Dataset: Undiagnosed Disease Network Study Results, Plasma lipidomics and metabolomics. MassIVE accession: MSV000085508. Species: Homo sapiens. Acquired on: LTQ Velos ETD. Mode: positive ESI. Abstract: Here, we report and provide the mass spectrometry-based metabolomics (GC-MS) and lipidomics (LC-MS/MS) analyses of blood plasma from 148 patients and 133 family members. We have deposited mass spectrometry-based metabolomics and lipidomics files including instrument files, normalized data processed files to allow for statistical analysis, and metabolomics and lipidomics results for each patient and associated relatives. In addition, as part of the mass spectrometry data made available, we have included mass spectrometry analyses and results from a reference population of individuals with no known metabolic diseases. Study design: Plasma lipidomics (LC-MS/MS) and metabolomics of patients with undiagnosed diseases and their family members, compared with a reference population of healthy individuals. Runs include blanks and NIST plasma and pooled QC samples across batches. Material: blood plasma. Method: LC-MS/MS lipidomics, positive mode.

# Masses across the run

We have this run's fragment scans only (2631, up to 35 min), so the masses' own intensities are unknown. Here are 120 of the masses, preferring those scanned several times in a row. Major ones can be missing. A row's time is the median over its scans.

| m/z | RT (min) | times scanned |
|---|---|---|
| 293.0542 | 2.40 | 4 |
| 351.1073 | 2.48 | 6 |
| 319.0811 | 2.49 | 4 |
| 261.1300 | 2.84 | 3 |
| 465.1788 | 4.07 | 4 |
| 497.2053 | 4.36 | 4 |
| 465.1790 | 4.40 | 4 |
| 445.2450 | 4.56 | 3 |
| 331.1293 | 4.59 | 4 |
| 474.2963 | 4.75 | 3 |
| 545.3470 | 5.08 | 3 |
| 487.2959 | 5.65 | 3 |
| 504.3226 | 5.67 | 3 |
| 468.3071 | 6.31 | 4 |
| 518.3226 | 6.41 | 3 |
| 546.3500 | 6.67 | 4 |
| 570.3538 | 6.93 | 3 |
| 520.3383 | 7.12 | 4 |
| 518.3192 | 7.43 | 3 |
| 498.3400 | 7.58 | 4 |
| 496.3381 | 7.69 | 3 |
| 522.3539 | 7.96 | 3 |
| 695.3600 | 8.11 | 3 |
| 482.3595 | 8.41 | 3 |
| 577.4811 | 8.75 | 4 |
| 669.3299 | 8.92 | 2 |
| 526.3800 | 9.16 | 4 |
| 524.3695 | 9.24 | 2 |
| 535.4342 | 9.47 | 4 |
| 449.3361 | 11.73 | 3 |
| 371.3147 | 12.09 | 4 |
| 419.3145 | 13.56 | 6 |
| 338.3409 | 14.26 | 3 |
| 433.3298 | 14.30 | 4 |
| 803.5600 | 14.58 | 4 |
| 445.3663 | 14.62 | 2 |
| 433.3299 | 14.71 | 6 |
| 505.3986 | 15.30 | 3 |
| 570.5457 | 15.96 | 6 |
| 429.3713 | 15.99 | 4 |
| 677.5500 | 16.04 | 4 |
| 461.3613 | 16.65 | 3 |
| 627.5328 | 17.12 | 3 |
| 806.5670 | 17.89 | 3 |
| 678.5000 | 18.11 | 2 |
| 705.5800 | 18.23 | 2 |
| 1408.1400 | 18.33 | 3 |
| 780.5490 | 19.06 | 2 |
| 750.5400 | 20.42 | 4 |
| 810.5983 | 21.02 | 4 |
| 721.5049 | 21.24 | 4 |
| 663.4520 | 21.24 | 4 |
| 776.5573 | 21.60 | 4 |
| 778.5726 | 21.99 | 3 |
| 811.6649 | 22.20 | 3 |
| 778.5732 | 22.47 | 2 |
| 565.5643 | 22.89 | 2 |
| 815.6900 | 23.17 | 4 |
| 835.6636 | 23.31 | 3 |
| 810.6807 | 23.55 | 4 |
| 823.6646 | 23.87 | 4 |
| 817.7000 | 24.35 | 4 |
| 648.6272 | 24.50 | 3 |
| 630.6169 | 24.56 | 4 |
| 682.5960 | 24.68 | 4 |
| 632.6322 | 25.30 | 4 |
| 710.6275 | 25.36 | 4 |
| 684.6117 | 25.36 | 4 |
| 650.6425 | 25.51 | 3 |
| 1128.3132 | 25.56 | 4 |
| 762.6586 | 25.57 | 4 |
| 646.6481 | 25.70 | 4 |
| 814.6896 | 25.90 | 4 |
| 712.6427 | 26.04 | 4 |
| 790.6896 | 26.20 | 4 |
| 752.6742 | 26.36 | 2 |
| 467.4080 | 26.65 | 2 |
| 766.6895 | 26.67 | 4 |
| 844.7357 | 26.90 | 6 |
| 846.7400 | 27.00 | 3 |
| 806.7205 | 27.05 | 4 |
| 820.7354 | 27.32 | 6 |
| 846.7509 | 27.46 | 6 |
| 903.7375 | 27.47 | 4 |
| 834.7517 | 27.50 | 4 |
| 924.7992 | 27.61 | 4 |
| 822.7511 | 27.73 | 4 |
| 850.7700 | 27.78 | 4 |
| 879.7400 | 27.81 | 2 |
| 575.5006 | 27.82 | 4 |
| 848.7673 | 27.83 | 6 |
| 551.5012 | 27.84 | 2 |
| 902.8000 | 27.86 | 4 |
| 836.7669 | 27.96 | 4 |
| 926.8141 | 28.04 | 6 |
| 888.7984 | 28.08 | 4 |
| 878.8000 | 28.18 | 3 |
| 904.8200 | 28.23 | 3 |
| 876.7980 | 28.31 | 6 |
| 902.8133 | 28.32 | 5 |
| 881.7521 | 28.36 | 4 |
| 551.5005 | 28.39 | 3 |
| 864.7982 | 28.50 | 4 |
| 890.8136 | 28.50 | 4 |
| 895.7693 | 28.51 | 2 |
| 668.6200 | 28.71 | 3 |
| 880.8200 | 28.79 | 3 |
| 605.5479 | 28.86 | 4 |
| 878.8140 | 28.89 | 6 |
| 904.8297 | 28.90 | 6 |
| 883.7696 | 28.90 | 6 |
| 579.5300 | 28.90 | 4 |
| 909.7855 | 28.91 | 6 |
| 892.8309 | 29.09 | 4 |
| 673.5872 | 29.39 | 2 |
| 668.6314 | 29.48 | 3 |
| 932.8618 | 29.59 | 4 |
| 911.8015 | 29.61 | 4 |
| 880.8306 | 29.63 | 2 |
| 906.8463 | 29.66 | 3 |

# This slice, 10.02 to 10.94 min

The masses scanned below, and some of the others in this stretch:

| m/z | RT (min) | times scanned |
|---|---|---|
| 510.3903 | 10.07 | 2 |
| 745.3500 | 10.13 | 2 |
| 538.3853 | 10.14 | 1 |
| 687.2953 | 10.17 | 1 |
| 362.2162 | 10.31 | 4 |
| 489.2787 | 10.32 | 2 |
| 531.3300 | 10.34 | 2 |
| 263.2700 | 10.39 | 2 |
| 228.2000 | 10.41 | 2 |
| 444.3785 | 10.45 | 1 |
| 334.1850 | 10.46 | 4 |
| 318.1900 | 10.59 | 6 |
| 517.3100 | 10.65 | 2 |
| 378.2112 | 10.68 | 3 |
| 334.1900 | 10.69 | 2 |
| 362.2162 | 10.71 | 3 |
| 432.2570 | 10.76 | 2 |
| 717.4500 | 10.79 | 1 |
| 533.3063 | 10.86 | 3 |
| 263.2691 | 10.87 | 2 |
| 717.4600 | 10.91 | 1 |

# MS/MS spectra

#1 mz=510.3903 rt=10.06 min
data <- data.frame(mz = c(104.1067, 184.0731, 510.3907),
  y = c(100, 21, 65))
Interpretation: Probably LPC O-18:0, C26H56NO6P, as [M+H]+.
Annotated peaks: 510.3907 = precursor; 184.0731 = C5H15NO4P+; 104.1067 = C5H14NO+

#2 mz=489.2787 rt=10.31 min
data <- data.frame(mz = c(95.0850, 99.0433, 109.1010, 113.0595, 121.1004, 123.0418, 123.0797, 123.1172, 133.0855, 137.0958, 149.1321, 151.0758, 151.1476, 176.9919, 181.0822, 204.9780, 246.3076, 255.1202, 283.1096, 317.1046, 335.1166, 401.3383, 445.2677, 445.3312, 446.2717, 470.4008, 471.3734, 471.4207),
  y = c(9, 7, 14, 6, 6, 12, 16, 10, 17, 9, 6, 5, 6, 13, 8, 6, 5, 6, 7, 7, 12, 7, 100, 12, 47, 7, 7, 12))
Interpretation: Fragments with one fitting formula: 151.1476 C11H19+, 149.1321 C11H17+, 137.0958 C9H13O+, 133.0855 C6H13O3+, 123.1172 C9H15+, 121.1004 C9H13+, 113.0595 C6H9O2+, 109.1010 C8H13+, 95.0850 C7H11+. Possible markers: 133.0855 (polyethylene glycol unit). No confident formula. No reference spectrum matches.

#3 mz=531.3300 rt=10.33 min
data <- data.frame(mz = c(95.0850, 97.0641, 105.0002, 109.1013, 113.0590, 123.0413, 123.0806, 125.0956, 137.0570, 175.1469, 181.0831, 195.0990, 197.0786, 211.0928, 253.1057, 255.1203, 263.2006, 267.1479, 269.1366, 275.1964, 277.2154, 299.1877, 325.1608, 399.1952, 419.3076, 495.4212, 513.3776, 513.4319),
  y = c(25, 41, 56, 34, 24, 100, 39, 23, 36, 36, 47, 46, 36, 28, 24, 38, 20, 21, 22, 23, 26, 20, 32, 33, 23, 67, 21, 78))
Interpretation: Fragments with one fitting formula: 125.0956 C8H13O+, 123.0806 C8H11O+, 109.1013 C8H13+, 95.0850 C7H11+. No confident formula. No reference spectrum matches.

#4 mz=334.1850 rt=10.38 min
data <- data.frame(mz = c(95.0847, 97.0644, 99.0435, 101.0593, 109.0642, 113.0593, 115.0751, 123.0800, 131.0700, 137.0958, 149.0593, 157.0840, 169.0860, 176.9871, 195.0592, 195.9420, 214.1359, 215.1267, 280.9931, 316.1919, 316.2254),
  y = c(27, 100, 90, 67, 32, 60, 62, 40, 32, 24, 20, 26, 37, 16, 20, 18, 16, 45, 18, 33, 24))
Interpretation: Best ion formula, uncertain: C15H28NO7+. This spectrum alone may not be enough to confirm it.
Annotated peaks: 215.1267 = C11H19O4+; 169.0860 = C9H13O3+; 149.0593 = C9H9O2+; 137.0958 = C9H13O+; 131.0700 = C6H11O3+; 123.0800 = C8H11O+; 115.0751 = C6H11O2+; 113.0593 = C6H9O2+; 109.0642 = C7H9O+; 101.0593 = C5H9O2+; 99.0435 = C5H7O2+; 97.0644 = C6H9O+; 95.0847 = C7H11+

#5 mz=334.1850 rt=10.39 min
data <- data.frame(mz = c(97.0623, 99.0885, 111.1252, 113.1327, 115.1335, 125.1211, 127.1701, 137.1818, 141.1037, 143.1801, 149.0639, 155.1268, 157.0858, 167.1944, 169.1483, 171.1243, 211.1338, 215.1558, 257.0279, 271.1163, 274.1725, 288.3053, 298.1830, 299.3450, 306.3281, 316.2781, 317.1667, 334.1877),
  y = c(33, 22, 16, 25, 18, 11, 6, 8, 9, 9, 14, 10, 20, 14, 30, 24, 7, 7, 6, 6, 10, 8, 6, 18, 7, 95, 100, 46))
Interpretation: Fragments with one fitting formula: 157.0858 C8H13O3+, 113.1327 C8H17+. No confident formula. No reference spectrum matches.

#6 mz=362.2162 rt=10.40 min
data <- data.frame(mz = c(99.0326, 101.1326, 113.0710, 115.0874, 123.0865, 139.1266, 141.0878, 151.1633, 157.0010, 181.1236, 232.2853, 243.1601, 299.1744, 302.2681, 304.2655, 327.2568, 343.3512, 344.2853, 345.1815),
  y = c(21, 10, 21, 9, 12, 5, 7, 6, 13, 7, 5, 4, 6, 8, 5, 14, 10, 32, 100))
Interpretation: Ion formula C17H32NO7+; adduct and structure open. This scan alone may not settle the call.

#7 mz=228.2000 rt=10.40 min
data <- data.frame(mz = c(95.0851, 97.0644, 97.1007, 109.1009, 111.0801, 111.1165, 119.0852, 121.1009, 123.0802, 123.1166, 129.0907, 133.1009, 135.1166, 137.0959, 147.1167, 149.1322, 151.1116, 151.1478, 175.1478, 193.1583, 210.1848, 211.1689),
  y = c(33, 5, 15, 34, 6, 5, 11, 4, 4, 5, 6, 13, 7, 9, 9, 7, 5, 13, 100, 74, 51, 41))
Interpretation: No confident formula. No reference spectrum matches.

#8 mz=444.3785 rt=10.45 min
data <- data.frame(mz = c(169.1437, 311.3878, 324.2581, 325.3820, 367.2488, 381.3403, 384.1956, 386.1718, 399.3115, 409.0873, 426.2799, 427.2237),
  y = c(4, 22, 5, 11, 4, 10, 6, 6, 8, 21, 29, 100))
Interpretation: Reads as siloxane background ion. This scan alone may not settle the call.

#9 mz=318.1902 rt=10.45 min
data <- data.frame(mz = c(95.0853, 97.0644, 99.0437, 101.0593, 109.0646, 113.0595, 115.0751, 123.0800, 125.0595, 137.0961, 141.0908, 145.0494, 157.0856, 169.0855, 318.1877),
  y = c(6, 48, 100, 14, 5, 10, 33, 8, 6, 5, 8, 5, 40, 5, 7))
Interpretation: Likely formula C15H24O6 ([M+NH4]+, ion C15H28NO6+).
Annotated peaks: 318.1877 = precursor; 169.0855 = C9H13O3+; 157.0856 = C8H13O3+; 145.0494 = C6H9O4+; 141.0908 = C8H13O2+; 137.0961 = C9H13O+; 125.0595 = C7H9O2+; 123.0800 = C8H11O+; 115.0751 = C6H11O2+; 113.0595 = C6H9O2+; 109.0646 = C7H9O+; 101.0593 = C5H9O2+; 99.0437 = C5H7O2+; 97.0644 = C6H9O+; 95.0853 = C7H11+
Structure candidates for C15H24O6 [M+NH4]+, most likely first: CC=COC1C(C2COC(C)(C)O2)OC2OC(C)(C)OC21 (11%); not listed (89%)

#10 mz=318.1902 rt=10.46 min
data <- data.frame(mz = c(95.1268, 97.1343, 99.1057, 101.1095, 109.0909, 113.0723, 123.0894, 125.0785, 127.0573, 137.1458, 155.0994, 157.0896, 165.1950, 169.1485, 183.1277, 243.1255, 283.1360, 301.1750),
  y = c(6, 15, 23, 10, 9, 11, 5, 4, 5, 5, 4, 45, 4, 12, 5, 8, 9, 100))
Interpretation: Ion formula C15H28NO6+; adduct and structure open. This scan alone may not settle the call. Some main peaks are unassigned, so the spectrum may be mixed.

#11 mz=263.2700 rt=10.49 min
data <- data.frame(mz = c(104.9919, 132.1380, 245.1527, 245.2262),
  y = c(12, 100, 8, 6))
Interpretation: Best ion formula, uncertain: C14H35N2O2+.
Annotated peaks: 132.1380 = C7H18NO+

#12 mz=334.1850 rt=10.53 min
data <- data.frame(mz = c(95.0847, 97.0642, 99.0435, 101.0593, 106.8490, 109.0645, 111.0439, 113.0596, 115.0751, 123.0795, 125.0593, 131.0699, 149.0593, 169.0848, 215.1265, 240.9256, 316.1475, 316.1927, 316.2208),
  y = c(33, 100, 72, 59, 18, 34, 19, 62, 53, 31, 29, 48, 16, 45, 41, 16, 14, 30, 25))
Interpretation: Best ion formula, uncertain: C15H28NO7+. This spectrum alone may not be enough to confirm it.
Annotated peaks: 215.1265 = C11H19O4+; 169.0848 = C9H13O3+; 149.0593 = C9H9O2+; 131.0699 = C6H11O3+; 125.0593 = C7H9O2+; 123.0795 = C8H11O+; 115.0751 = C6H11O2+; 113.0596 = C6H9O2+; 111.0439 = C6H7O2+; 109.0645 = C7H9O+; 101.0593 = C5H9O2+; 99.0435 = C5H7O2+; 97.0642 = C6H9O+; 95.0847 = C7H11+

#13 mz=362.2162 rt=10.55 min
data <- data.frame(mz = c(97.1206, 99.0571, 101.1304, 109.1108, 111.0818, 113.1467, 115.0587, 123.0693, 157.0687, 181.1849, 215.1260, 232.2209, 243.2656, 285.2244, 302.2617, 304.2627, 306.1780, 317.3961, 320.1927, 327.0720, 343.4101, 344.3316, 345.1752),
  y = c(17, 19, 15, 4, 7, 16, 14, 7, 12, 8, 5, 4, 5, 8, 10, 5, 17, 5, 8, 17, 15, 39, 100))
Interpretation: Ion formula C17H32NO7+; adduct and structure open. This scan alone may not settle the call.

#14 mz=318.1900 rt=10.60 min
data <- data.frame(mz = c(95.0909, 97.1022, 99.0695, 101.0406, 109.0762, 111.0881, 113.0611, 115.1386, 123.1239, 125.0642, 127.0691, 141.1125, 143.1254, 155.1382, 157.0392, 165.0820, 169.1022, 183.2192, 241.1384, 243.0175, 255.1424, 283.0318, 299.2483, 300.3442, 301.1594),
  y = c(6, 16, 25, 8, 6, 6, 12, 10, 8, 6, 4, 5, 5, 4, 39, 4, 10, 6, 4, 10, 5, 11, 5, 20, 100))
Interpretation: Ion formula C15H28NO6+; adduct and structure open. This scan alone may not settle the call.

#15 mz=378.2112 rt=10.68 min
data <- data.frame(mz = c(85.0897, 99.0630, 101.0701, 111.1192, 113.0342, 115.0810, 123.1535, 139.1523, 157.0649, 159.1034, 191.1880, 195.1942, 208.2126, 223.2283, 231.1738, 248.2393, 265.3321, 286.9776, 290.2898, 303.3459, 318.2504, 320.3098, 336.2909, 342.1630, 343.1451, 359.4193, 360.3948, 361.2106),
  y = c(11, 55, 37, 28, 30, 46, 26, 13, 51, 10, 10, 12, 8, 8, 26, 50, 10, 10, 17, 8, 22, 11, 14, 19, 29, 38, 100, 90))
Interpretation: Fragments with one fitting formula: 113.0342 C4H5N2O2+, 101.0701 C4H9N2O+. No confident formula. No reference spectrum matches.

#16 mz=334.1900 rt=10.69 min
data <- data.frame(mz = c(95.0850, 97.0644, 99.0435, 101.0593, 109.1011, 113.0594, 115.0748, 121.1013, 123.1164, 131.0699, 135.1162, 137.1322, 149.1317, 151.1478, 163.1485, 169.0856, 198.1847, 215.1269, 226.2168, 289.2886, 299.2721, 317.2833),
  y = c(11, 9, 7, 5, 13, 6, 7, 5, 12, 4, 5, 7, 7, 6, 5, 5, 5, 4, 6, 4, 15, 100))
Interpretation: Fragments with one fitting formula: 163.1485 C12H19+, 151.1478 C11H19+, 149.1317 C11H17+, 137.1322 C10H17+, 123.1164 C9H15+, 113.0594 C6H9O2+, 109.1011 C8H13+, 101.0593 C5H9O2+, 97.0644 C6H9O+, 95.0850 C7H11+. No confident formula. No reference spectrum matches.

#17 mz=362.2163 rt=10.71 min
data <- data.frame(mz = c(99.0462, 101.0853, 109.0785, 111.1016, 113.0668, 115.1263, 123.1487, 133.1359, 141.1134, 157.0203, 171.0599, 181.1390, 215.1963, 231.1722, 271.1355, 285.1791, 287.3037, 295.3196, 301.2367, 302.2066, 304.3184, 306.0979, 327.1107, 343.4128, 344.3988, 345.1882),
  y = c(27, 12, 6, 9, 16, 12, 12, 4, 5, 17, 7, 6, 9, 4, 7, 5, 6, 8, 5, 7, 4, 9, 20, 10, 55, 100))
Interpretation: Ion formula C17H32NO7+; adduct and structure open. This scan alone may not settle the call.

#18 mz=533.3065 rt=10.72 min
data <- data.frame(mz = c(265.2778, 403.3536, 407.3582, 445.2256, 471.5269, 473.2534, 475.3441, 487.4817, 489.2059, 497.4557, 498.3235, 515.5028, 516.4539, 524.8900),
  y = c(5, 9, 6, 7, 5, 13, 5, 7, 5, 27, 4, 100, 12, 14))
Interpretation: Best ion formula, uncertain: C30H45O8+. This scan alone may not settle the call. Some main peaks are unassigned, so the spectrum may be mixed.

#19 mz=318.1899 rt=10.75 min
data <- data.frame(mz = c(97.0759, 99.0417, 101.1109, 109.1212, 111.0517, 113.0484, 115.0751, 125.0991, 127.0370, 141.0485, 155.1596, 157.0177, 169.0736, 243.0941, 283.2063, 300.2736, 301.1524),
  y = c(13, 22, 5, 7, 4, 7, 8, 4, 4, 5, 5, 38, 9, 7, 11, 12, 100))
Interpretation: Ion formula C15H28NO6+; adduct and structure open. This scan alone may not settle the call.

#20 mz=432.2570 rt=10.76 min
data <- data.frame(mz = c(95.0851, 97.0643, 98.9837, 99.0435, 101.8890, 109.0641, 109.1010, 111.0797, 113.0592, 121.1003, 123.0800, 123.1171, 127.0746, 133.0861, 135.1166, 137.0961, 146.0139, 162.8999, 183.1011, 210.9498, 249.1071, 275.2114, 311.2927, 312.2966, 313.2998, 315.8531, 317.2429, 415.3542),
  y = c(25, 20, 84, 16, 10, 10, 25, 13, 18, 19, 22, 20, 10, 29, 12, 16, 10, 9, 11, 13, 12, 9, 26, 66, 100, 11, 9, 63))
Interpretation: Fragments with one fitting formula: 137.0961 C9H13O+, 135.1166 C10H15+, 133.0861 C6H13O3+, 123.1171 C9H15+, 123.0800 C8H11O+, 121.1003 C9H13+, 113.0592 C6H9O2+, 109.1010 C8H13+, 97.0643 C6H9O+, 95.0851 C7H11+. Possible markers: 133.0861 (polyethylene glycol unit). No confident formula. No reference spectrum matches.

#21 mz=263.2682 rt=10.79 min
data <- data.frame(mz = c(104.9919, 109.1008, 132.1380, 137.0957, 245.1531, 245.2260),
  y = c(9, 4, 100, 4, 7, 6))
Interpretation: Best ion formula, uncertain: C14H35N2O2+.
Annotated peaks: 132.1380 = C7H18NO+; 109.1008 = C8H13+

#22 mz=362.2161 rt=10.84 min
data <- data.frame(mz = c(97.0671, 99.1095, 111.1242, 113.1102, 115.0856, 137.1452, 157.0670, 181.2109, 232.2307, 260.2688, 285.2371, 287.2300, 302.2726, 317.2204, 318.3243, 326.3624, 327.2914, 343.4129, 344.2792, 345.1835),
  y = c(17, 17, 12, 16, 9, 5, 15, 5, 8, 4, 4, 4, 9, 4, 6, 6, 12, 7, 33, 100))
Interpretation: Ion formula C17H32NO7+; adduct and structure open. This scan alone may not settle the call. Some main peaks are unassigned, so the spectrum may be mixed.

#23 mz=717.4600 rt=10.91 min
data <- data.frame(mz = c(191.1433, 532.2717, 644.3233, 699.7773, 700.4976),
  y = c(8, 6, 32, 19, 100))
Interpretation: Best ion formula, uncertain: C42H61N4O6+. This scan alone may not settle the call. Some main peaks are unassigned, so the spectrum may be mixed.

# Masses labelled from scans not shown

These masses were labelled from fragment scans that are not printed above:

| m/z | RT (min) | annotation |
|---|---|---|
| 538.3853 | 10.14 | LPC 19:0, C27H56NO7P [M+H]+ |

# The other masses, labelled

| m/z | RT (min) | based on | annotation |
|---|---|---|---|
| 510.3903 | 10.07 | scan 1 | likely LPC O-18:0, C26H56NO6P [M+H]+ |
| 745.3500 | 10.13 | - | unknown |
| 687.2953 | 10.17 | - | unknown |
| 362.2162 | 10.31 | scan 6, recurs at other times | probably C17H32NO7+ (perhaps background, or a peak's tail) |
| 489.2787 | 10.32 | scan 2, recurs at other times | unknown (perhaps background, or a peak's tail) |
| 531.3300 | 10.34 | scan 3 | unknown |
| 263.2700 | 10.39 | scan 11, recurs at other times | tentatively C14H35N2O2+ (perhaps background, or a peak's tail) |
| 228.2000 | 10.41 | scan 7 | unknown |
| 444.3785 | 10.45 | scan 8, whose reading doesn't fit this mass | unknown |
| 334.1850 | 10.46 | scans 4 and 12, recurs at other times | tentatively C15H28NO7+ (perhaps background, or a peak's tail) |
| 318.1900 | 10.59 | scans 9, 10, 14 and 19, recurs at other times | probably C15H24O6 [M+NH4]+ (perhaps background, or a peak's tail) |
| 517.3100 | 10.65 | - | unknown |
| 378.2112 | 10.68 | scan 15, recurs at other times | unknown (perhaps background, or a peak's tail) |
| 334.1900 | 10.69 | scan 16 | unknown |
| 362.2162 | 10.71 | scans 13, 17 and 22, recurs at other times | probably C17H32NO7+ (perhaps background, or a peak's tail) |
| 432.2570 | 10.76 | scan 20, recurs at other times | unknown (perhaps background, or a peak's tail) |
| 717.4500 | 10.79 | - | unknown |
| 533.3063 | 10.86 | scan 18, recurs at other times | tentatively C30H45O8+ (the spectrum may be mixed) (perhaps background, or a peak's tail) |
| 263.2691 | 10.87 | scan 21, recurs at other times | tentatively C14H35N2O2+ (perhaps background, or a peak's tail) |
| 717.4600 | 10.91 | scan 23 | tentatively C42H61N4O6+ (the spectrum may be mixed) |